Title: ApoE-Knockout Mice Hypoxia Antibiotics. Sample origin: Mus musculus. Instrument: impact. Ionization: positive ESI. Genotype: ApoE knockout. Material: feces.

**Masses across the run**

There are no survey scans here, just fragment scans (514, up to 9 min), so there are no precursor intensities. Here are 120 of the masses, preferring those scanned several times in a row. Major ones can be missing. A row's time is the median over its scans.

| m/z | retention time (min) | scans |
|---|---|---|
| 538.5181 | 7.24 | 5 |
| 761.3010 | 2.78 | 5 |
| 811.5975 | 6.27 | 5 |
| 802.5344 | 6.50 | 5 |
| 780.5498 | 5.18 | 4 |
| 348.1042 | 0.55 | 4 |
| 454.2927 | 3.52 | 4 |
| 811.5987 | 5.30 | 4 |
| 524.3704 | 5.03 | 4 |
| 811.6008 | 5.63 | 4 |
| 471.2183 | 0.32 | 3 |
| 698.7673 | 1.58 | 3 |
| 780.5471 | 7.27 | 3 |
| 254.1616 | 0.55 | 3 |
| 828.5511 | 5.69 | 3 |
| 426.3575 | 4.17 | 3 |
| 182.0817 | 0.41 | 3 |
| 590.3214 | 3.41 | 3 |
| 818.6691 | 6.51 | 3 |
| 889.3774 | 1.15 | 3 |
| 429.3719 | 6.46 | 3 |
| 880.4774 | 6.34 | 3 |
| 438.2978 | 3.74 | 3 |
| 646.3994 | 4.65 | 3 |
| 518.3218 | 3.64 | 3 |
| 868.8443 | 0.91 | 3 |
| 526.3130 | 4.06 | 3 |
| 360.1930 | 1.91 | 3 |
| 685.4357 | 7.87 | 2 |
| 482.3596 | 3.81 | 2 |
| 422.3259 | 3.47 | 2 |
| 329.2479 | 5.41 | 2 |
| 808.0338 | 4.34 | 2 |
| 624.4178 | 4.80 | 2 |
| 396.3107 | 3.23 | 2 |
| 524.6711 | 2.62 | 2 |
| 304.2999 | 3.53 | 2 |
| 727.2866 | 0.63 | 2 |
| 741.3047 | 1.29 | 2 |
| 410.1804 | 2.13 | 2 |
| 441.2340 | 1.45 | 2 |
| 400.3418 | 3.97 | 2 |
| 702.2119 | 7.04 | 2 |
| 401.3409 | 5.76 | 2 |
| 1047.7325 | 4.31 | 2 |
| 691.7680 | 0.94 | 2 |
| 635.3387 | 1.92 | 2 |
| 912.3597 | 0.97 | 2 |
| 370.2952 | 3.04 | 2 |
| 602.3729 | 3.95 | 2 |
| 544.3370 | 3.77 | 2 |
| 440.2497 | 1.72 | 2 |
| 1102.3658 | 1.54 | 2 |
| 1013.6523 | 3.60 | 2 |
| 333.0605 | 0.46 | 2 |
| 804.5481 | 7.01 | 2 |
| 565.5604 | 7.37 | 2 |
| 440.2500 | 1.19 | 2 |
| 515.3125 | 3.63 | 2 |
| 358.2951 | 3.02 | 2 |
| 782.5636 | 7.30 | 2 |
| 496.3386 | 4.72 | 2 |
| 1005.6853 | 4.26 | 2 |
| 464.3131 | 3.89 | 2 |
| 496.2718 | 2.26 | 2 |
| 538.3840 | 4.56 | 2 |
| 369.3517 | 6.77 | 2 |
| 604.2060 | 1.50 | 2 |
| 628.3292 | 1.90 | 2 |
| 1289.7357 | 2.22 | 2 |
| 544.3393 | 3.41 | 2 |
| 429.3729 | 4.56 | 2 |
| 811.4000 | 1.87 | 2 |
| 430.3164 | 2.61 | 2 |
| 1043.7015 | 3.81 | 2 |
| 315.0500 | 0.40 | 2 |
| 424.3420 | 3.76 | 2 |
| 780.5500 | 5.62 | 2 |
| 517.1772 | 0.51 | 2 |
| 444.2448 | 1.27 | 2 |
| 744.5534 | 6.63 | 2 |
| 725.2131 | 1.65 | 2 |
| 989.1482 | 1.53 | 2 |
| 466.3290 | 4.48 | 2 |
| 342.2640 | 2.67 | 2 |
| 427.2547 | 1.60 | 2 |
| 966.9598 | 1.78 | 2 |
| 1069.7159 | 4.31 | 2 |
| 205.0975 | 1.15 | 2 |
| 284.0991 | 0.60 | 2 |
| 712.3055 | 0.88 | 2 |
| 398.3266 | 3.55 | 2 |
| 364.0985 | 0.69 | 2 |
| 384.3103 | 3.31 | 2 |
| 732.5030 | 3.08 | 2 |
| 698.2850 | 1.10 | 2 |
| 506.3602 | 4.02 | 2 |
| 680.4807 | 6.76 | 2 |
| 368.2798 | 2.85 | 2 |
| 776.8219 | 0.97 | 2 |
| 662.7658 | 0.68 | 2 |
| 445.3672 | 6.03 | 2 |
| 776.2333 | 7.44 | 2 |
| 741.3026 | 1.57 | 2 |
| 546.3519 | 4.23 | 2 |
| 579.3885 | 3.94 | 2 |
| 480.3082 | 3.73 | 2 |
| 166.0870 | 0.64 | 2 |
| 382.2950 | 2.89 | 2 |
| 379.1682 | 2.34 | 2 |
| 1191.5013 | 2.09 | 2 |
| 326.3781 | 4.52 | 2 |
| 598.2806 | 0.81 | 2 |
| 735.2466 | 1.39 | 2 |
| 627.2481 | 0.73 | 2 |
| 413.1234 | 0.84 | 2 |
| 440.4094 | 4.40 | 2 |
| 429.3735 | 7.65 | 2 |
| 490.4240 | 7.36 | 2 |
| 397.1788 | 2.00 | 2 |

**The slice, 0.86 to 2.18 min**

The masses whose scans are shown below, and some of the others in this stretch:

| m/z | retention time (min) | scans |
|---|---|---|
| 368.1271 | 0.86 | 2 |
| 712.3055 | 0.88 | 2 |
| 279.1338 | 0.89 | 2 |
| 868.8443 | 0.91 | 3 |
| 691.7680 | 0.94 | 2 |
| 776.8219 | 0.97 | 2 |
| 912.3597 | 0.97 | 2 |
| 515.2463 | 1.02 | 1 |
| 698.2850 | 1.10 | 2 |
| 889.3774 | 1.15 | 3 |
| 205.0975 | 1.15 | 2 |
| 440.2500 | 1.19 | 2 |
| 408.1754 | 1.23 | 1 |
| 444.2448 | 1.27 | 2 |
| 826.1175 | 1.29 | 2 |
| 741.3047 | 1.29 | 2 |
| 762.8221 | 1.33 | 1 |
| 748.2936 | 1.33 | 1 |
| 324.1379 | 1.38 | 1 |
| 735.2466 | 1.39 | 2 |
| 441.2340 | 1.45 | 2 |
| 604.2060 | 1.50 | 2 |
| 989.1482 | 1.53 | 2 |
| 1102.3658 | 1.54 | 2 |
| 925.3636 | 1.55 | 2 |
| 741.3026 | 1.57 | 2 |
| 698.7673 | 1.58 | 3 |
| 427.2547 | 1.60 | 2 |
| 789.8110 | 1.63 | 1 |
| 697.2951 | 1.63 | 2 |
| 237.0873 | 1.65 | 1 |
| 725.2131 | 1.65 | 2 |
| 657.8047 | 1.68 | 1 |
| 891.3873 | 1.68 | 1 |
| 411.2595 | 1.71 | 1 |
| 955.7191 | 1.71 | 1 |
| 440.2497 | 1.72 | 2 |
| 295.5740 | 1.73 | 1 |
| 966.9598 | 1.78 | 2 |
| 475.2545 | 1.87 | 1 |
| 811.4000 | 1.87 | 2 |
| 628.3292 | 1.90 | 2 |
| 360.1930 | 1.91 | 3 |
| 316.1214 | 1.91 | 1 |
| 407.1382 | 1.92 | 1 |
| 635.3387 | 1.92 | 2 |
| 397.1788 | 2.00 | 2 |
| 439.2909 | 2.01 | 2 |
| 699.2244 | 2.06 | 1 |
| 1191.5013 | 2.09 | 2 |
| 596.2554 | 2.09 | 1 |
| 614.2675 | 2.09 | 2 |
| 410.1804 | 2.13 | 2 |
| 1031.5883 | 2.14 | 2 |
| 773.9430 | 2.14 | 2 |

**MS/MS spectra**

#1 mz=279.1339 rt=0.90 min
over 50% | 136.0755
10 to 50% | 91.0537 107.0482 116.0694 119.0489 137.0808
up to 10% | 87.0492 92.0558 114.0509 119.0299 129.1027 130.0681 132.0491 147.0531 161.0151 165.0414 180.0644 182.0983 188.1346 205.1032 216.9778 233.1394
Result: Ion C14H19N2O4+, likely [M+H]+ of C14H18N2O4; structure open. Estimated probability 0.93.
Annotated peaks:
- 91.0537 = C7H7+
- 107.0482 = C7H7O+
- 119.0489 = C8H7O+
- 129.1027 = C6H13N2O+
- 136.0755 = C8H10NO+

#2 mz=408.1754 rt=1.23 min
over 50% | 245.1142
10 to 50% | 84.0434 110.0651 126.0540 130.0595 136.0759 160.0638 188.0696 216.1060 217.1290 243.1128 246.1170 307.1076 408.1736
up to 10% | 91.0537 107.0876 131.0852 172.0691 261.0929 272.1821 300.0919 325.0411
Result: Ion formula probably C19H26N3O7+. This scan alone may not settle the call. Estimated probability 0.88.
Annotated peaks:
- 84.0434 = C4H6NO+
- 91.0537 = C7H7+
- 126.0540 = C6H8NO2+
- 131.0852 = C10H11+
- 136.0759 = C8H10NO+
- 160.0638 = C9H8N2O+•
- 188.0696 = C11H10NO2+
- 243.1128 = C14H15N2O2+
- 245.1142 = C10H17N2O5+
- 307.1076 = C18H15N2O3+
- 408.1736 = C19H26N3O7+ precursor
Ranked candidates for C19H25N3O7 [M+H]+:
- Tyr-Pro-Glu, NC(Cc1ccc(O)cc1)C(=O)N1CCCC1C(=O)NC(CCC(=O)O)C(=O)O 12%
- Tyr-Glu-Pro, NC(Cc1ccc(O)cc1)C(=O)NC(CCC(=O)O)C(=O)N1CCCC1C(=O)O 3%
- something else 85%

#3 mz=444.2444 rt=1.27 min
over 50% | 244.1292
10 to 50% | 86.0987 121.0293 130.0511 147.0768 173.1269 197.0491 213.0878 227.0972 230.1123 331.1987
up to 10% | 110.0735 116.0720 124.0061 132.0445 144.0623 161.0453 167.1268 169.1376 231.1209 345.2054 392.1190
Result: Ion C19H34N5O7+, likely [M+H]+ of C19H33N5O7; structure open. This scan alone may not settle the call. Estimated probability 0.82.
Annotated peaks:
- 121.0293 = C7H5O2+
- 132.0445 = C8H6NO+
- 147.0768 = C5H11N2O3+
- 213.0878 = C9H13N2O4+
- 230.1123 = C9H16N3O4+
- 244.1292 = C10H18N3O4+
- 331.1987 = C14H27N4O5+

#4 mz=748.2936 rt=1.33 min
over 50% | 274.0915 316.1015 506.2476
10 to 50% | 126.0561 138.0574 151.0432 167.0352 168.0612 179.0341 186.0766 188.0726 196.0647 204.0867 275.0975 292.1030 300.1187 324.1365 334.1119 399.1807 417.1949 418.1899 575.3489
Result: No formula scored well. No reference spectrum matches.

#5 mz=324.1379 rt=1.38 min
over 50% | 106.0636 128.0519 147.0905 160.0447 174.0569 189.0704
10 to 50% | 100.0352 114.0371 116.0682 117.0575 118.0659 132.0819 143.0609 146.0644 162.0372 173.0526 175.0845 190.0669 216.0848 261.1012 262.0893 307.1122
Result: Ion formula probably C15H22N3O3S+. This scan alone may not settle the call.

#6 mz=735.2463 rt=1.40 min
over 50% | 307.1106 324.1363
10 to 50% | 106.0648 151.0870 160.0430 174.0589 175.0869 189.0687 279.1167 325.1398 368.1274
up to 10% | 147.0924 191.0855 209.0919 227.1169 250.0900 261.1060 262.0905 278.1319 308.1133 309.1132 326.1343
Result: Ion formula probably C32H43N6O10S2+. Estimated probability 0.89. Likely class: Carboxylic acids and derivatives.
Annotated peaks:
- 106.0648 = C7H8N+
- 147.0924 = C9H11N2+
- 151.0870 = C8H11N2O+
- 160.0430 = C6H10NO2S+
- 174.0589 = C7H12NO2S+
- 175.0869 = C10H11N2O+
- 189.0687 = C7H13N2O2S+
- 209.0919 = C10H13N2O3+
- 250.0900 = C13H16NO2S+
- 261.1060 = C14H17N2OS+
- 262.0905 = C14H16NO2S+
- 278.1319 = C14H20N3OS+

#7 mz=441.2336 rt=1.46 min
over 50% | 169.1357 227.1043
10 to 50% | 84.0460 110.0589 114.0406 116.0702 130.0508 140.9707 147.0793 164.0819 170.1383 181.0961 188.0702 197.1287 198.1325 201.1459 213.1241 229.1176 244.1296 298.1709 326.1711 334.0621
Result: Ion formula probably C20H33N4O7+. This scan alone may not settle the call. Estimated probability 0.77.
Annotated peaks:
- 110.0589 = C4H6N4+•
- 116.0702 = C5H10NO2+
- 130.0508 = C5H8NO3+
- 147.0793 = C8H9N3+•
- 164.0819 = C8H10N3O+
- 181.0961 = C9H13N2O2+
- 188.0702 = C11H10NO2+
- 197.1287 = C10H17N2O2+
- 213.1241 = C10H17N2O3+
- 227.1043 = C13H13N3O+•
- 229.1176 = C10H17N2O4+
- 244.1296 = C10H18N3O4+
- 326.1711 = C15H24N3O5+

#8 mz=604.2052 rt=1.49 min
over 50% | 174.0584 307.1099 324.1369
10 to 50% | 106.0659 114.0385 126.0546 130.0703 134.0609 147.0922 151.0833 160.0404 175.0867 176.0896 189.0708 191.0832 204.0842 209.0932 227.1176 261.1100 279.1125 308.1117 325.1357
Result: Fragments with one fitting formula: 106.0659 C7H8N+. No formula scored well. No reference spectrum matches.

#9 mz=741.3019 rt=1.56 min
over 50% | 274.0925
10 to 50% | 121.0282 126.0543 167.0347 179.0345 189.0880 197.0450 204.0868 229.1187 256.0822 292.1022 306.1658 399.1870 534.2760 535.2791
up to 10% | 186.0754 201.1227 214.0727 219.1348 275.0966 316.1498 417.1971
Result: Candidate ion formulas, none certain: C29H49N4O18+ 0.09. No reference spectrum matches.

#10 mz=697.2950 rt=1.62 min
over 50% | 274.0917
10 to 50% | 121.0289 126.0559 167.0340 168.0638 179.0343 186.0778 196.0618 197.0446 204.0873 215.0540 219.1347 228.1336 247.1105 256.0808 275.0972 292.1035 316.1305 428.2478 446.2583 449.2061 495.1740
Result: Fragments with one fitting formula: 126.0559 C6H8NO2+. No formula scored well. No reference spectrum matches.

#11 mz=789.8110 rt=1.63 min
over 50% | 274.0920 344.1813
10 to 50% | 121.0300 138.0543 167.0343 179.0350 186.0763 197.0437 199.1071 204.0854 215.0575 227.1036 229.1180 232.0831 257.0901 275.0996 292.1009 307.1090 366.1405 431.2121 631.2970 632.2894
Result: No formula scored well. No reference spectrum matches.

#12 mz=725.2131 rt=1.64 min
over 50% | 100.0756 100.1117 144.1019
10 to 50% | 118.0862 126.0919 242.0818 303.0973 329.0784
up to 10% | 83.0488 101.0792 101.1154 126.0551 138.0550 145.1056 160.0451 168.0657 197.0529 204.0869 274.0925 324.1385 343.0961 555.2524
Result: Fragments with one fitting formula: 126.0919 C7H12NO+, 118.0862 C5H12NO2+, 100.1117 C6H14N+. No formula scored well. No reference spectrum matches.

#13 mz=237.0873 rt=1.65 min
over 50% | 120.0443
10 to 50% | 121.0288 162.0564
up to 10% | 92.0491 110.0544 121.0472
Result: [M+H]+ of C11H12N2O4, probably 2-[(4-acetamidobenzoyl)amino]acetic acid, CC(=O)Nc1ccc(C(=O)NCC(=O)O)cc1. Estimated probability 0.74. Likely class: Benzene and substituted derivatives.
Annotated peaks:
- 92.0491 = C6H6N+
- 120.0443 = C7H6NO+
- 121.0288 = C7H5O2+
Ranked candidates for C11H12N2O4 [M+H]+:
- 2-[(4-acetamidobenzoyl)amino]acetic acid, CC(=O)Nc1ccc(C(=O)NCC(=O)O)cc1 74%
- something else 26%

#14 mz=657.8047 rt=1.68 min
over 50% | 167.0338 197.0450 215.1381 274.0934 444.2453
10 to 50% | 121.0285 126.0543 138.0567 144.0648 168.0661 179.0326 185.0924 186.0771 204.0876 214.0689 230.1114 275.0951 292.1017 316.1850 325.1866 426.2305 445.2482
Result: Fragments with one fitting formula: 168.0661 C8H10NO3+, 144.0648 C6H10NO3+. No formula scored well. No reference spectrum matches.

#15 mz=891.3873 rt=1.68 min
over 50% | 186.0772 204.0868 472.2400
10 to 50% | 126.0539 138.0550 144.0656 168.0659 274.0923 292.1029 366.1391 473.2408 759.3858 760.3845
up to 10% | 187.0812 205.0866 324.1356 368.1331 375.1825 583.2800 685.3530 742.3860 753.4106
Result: Fragments with one fitting formula: 168.0659 C8H10NO3+, 144.0656 C6H10NO3+. No formula scored well. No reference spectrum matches.

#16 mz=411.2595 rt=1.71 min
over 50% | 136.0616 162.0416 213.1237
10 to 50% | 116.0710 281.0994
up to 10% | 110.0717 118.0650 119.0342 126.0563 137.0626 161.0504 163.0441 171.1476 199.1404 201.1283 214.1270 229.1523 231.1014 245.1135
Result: Composition C20H35N4O5+; not identified further. Estimated probability 0.98.
Annotated peaks:
- 116.0710 = C5H10NO2+
- 119.0342 = C4H7O4+
- 162.0416 = C8H6N2O2+•
- 201.1283 = C14H17O+
- 213.1237 = C10H17N2O3+
- 245.1135 = C10H17N2O5+
- 281.0994 = C12H15N3O5+•

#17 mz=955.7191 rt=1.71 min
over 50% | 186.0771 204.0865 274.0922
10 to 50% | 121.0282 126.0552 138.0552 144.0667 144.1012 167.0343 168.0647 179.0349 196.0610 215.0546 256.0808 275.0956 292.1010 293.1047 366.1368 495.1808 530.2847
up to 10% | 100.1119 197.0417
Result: Fragments with one fitting formula: 138.0552 C7H8NO2+, 126.0552 C6H8NO2+, 100.1119 C6H14N+. No formula scored well. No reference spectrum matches.

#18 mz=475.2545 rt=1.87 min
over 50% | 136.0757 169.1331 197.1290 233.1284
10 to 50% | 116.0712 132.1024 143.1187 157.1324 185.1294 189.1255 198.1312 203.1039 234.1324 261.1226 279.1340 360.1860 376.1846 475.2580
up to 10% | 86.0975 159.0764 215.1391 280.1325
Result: Ion C24H35N4O6+, likely [M+H]+ of C24H34N4O6; structure open. Estimated probability 0.95. Likely class: Polypeptides.
Annotated peaks:
- 116.0712 = C5H10NO2+
- 132.1024 = C6H14NO2+
- 136.0757 = C8H10NO+
- 143.1187 = C7H15N2O+
- 159.0764 = C6H11N2O3+
- 169.1331 = C9H17N2O+
- 185.1294 = C9H17N2O2+
- 189.1255 = C11H15N3+•
- 197.1290 = C10H17N2O2+
- 203.1039 = C8H15N2O4+
- 215.1391 = C10H19N2O3+
- 233.1284 = C13H17N2O2+
- 261.1226 = C14H17N2O3+
- 279.1340 = C14H19N2O4+
- 280.1325 = C18H18NO2+
- 376.1846 = C19H26N3O5+
- 475.2580 = C24H35N4O6+ precursor
Ranked candidates for C24H34N4O6 [M+H]+:
- CC(C)C(N)C(=O)N1CCCC1C(=O)NC(Cc1ccc(O)cc1)C(=O)N1CCCC1C(=O)O (in silico) 23%
- something else 77%

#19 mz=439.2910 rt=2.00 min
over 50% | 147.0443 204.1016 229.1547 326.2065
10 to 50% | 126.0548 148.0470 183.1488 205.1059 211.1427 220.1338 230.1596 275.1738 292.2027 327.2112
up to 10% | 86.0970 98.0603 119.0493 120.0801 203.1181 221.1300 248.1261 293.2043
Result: Ion C22H39N4O5+, likely [M+H]+ of C22H38N4O5; structure open. Estimated probability 0.97.
Annotated peaks:
- 86.0970 = C5H12N+
- 98.0603 = C5H8NO+
- 119.0493 = C8H7O+
- 120.0801 = C8H10N+
- 126.0548 = C6H8NO2+
- 147.0443 = C9H7O2+
- 183.1488 = C10H19N2O+
- 203.1181 = C12H15N2O+
- 204.1016 = C12H14NO2+
- 220.1338 = C13H18NO2+
- 229.1547 = C11H21N2O3+
- 275.1738 = C16H23N2O2+
- 292.2027 = C16H26N3O2+
- 326.2065 = C16H28N3O4+
Ranked candidates for C22H38N4O5 [M+H]+:
- CC(C)CC(N)C(=O)N1CCCC1C(=O)N1CCCC1C(=O)NC(CC(C)C)C(=O)O 5%
- CCC(C)C(N)C(=O)N1CCCC1C(=O)N1CCCC1C(=O)NC(C(=O)O)C(C)CC (in silico) 4%
- CCC(C)C(NC(=O)C1CCCN1C(=O)C1CCCN1C(=O)C(N)CC(C)C)C(=O)O (in silico) 3%
- CCC(C)C(N)C(=O)N1CCCC1C(=O)N1CCCC1C(=O)NC(CC(C)C)C(=O)O (in silico) 3%
- something else 85%

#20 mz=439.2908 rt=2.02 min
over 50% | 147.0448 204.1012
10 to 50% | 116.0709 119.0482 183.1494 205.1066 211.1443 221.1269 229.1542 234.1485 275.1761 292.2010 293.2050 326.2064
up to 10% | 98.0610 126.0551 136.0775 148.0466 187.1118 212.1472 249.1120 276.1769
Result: Ion C22H39N4O5+, likely [M+H]+ of C22H38N4O5; structure open. Estimated probability 0.96.
Annotated peaks:
- 98.0610 = C5H8NO+
- 116.0709 = C5H10NO2+
- 126.0551 = C6H8NO2+
- 147.0448 = C9H7O2+
- 183.1494 = C10H19N2O+
- 187.1118 = C13H15O+
- 204.1012 = C12H14NO2+
- 211.1443 = C11H19N2O2+
- 229.1542 = C11H21N2O3+
- 234.1485 = C14H20NO2+
- 249.1120 = C14H17O4+
- 275.1761 = C16H23N2O2+
- 292.2010 = C16H26N3O2+
- 326.2064 = C16H28N3O4+
Ranked candidates for C22H38N4O5 [M+H]+:
- CCC(C)C(N)C(=O)N1CCCC1C(=O)NC(CC(C)C)C(=O)N1CCCC1C(=O)O (in silico) 4%
- CC(C)CC(N)C(=O)N1CCCC1C(=O)NC(CC(C)C)C(=O)N1CCCC1C(=O)O (in silico) 4%
- CCC(C)C(N)C(=O)N1CCCC1C(=O)NC(C(=O)N1CCCC1C(=O)O)C(C)CC (in silico) 3%
- something else 89%

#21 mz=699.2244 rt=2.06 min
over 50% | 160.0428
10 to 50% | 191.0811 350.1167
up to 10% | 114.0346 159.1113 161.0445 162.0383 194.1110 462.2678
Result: Composition C32H39N6O8S2+; not identified further. Estimated probability 0.99. Likely class: Peptidomimetics.
Annotated peaks:
- 160.0428 = C6H10NO2S+
- 191.0811 = C10H11N2O2+

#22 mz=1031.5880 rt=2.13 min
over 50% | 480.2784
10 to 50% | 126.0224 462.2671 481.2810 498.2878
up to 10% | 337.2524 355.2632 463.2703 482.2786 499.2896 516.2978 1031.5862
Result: Composition C52H91N2O14S2+; not identified further. Estimated probability 1.00. Likely class: Steroids and steroid derivatives.
Annotated peaks:
- 126.0224 = C2H8NO3S+
- 355.2632 = C24H35O2+
- 1031.5862 = C52H91N2O14S2+ precursor

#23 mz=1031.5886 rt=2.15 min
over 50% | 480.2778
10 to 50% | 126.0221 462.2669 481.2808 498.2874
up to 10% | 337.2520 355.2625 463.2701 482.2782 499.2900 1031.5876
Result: Composition C52H91N2O14S2+; not identified further. Estimated probability 1.00. Likely class: Steroids and steroid derivatives.
Annotated peaks:
- 126.0221 = C2H8NO3S+
- 355.2625 = C24H35O2+
- 1031.5876 = C52H91N2O14S2+ precursor

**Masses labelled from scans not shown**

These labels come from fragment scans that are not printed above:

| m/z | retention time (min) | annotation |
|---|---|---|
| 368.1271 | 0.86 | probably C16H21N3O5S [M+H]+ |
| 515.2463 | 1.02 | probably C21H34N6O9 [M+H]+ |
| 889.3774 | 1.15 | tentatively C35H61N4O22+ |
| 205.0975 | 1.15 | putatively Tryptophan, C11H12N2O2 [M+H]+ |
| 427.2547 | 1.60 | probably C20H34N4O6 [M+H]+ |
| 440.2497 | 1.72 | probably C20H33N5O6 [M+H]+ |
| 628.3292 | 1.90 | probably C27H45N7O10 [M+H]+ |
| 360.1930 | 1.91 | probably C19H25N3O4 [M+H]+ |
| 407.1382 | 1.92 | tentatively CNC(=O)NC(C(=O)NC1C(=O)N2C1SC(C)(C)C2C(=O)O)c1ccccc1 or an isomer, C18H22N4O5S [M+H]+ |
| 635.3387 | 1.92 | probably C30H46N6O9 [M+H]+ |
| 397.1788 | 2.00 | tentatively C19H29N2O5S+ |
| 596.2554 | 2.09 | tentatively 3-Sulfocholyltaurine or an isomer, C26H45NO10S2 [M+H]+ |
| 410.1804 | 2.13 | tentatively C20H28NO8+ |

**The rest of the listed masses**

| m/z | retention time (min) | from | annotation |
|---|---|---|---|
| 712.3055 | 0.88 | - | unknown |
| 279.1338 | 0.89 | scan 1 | probably C14H18N2O4 [M+H]+ |
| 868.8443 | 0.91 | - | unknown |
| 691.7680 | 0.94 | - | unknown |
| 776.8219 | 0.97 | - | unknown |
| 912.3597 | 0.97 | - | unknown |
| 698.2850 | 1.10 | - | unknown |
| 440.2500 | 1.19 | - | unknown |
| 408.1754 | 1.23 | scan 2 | tentatively C19H26N3O7+ |
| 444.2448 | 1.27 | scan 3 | probably C19H33N5O7 [M+H]+ |
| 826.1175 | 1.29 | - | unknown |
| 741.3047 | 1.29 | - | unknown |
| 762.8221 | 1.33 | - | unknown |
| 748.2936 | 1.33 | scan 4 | unknown |
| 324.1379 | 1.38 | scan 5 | tentatively C15H22N3O3S+ |
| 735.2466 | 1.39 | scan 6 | tentatively C32H43N6O10S2+ |
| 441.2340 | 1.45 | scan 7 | tentatively C20H33N4O7+ |
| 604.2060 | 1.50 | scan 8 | unknown |
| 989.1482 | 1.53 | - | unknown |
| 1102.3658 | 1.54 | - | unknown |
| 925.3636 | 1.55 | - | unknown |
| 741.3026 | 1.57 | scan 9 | unknown |
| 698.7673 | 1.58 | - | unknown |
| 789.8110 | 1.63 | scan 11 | unknown |
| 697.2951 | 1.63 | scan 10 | unknown |
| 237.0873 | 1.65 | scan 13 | likely 2-[(4-acetamidobenzoyl)amino]acetic acid, C11H12N2O4 [M+H]+ |
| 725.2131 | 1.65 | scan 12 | unknown |
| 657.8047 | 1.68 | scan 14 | unknown |
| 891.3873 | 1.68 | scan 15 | unknown |
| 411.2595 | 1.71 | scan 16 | C20H35N4O5+ |
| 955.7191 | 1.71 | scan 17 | unknown |
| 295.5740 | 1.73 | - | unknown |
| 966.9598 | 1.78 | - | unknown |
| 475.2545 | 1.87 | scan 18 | probably C24H34N4O6 [M+H]+ |
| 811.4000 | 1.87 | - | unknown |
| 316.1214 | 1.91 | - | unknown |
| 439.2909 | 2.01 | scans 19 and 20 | probably C22H38N4O5 [M+H]+ |
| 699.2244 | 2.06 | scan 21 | C32H39N6O8S2+ |
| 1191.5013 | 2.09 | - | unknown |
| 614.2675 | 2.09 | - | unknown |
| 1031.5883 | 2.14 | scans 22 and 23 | C52H91N2O14S2+ |
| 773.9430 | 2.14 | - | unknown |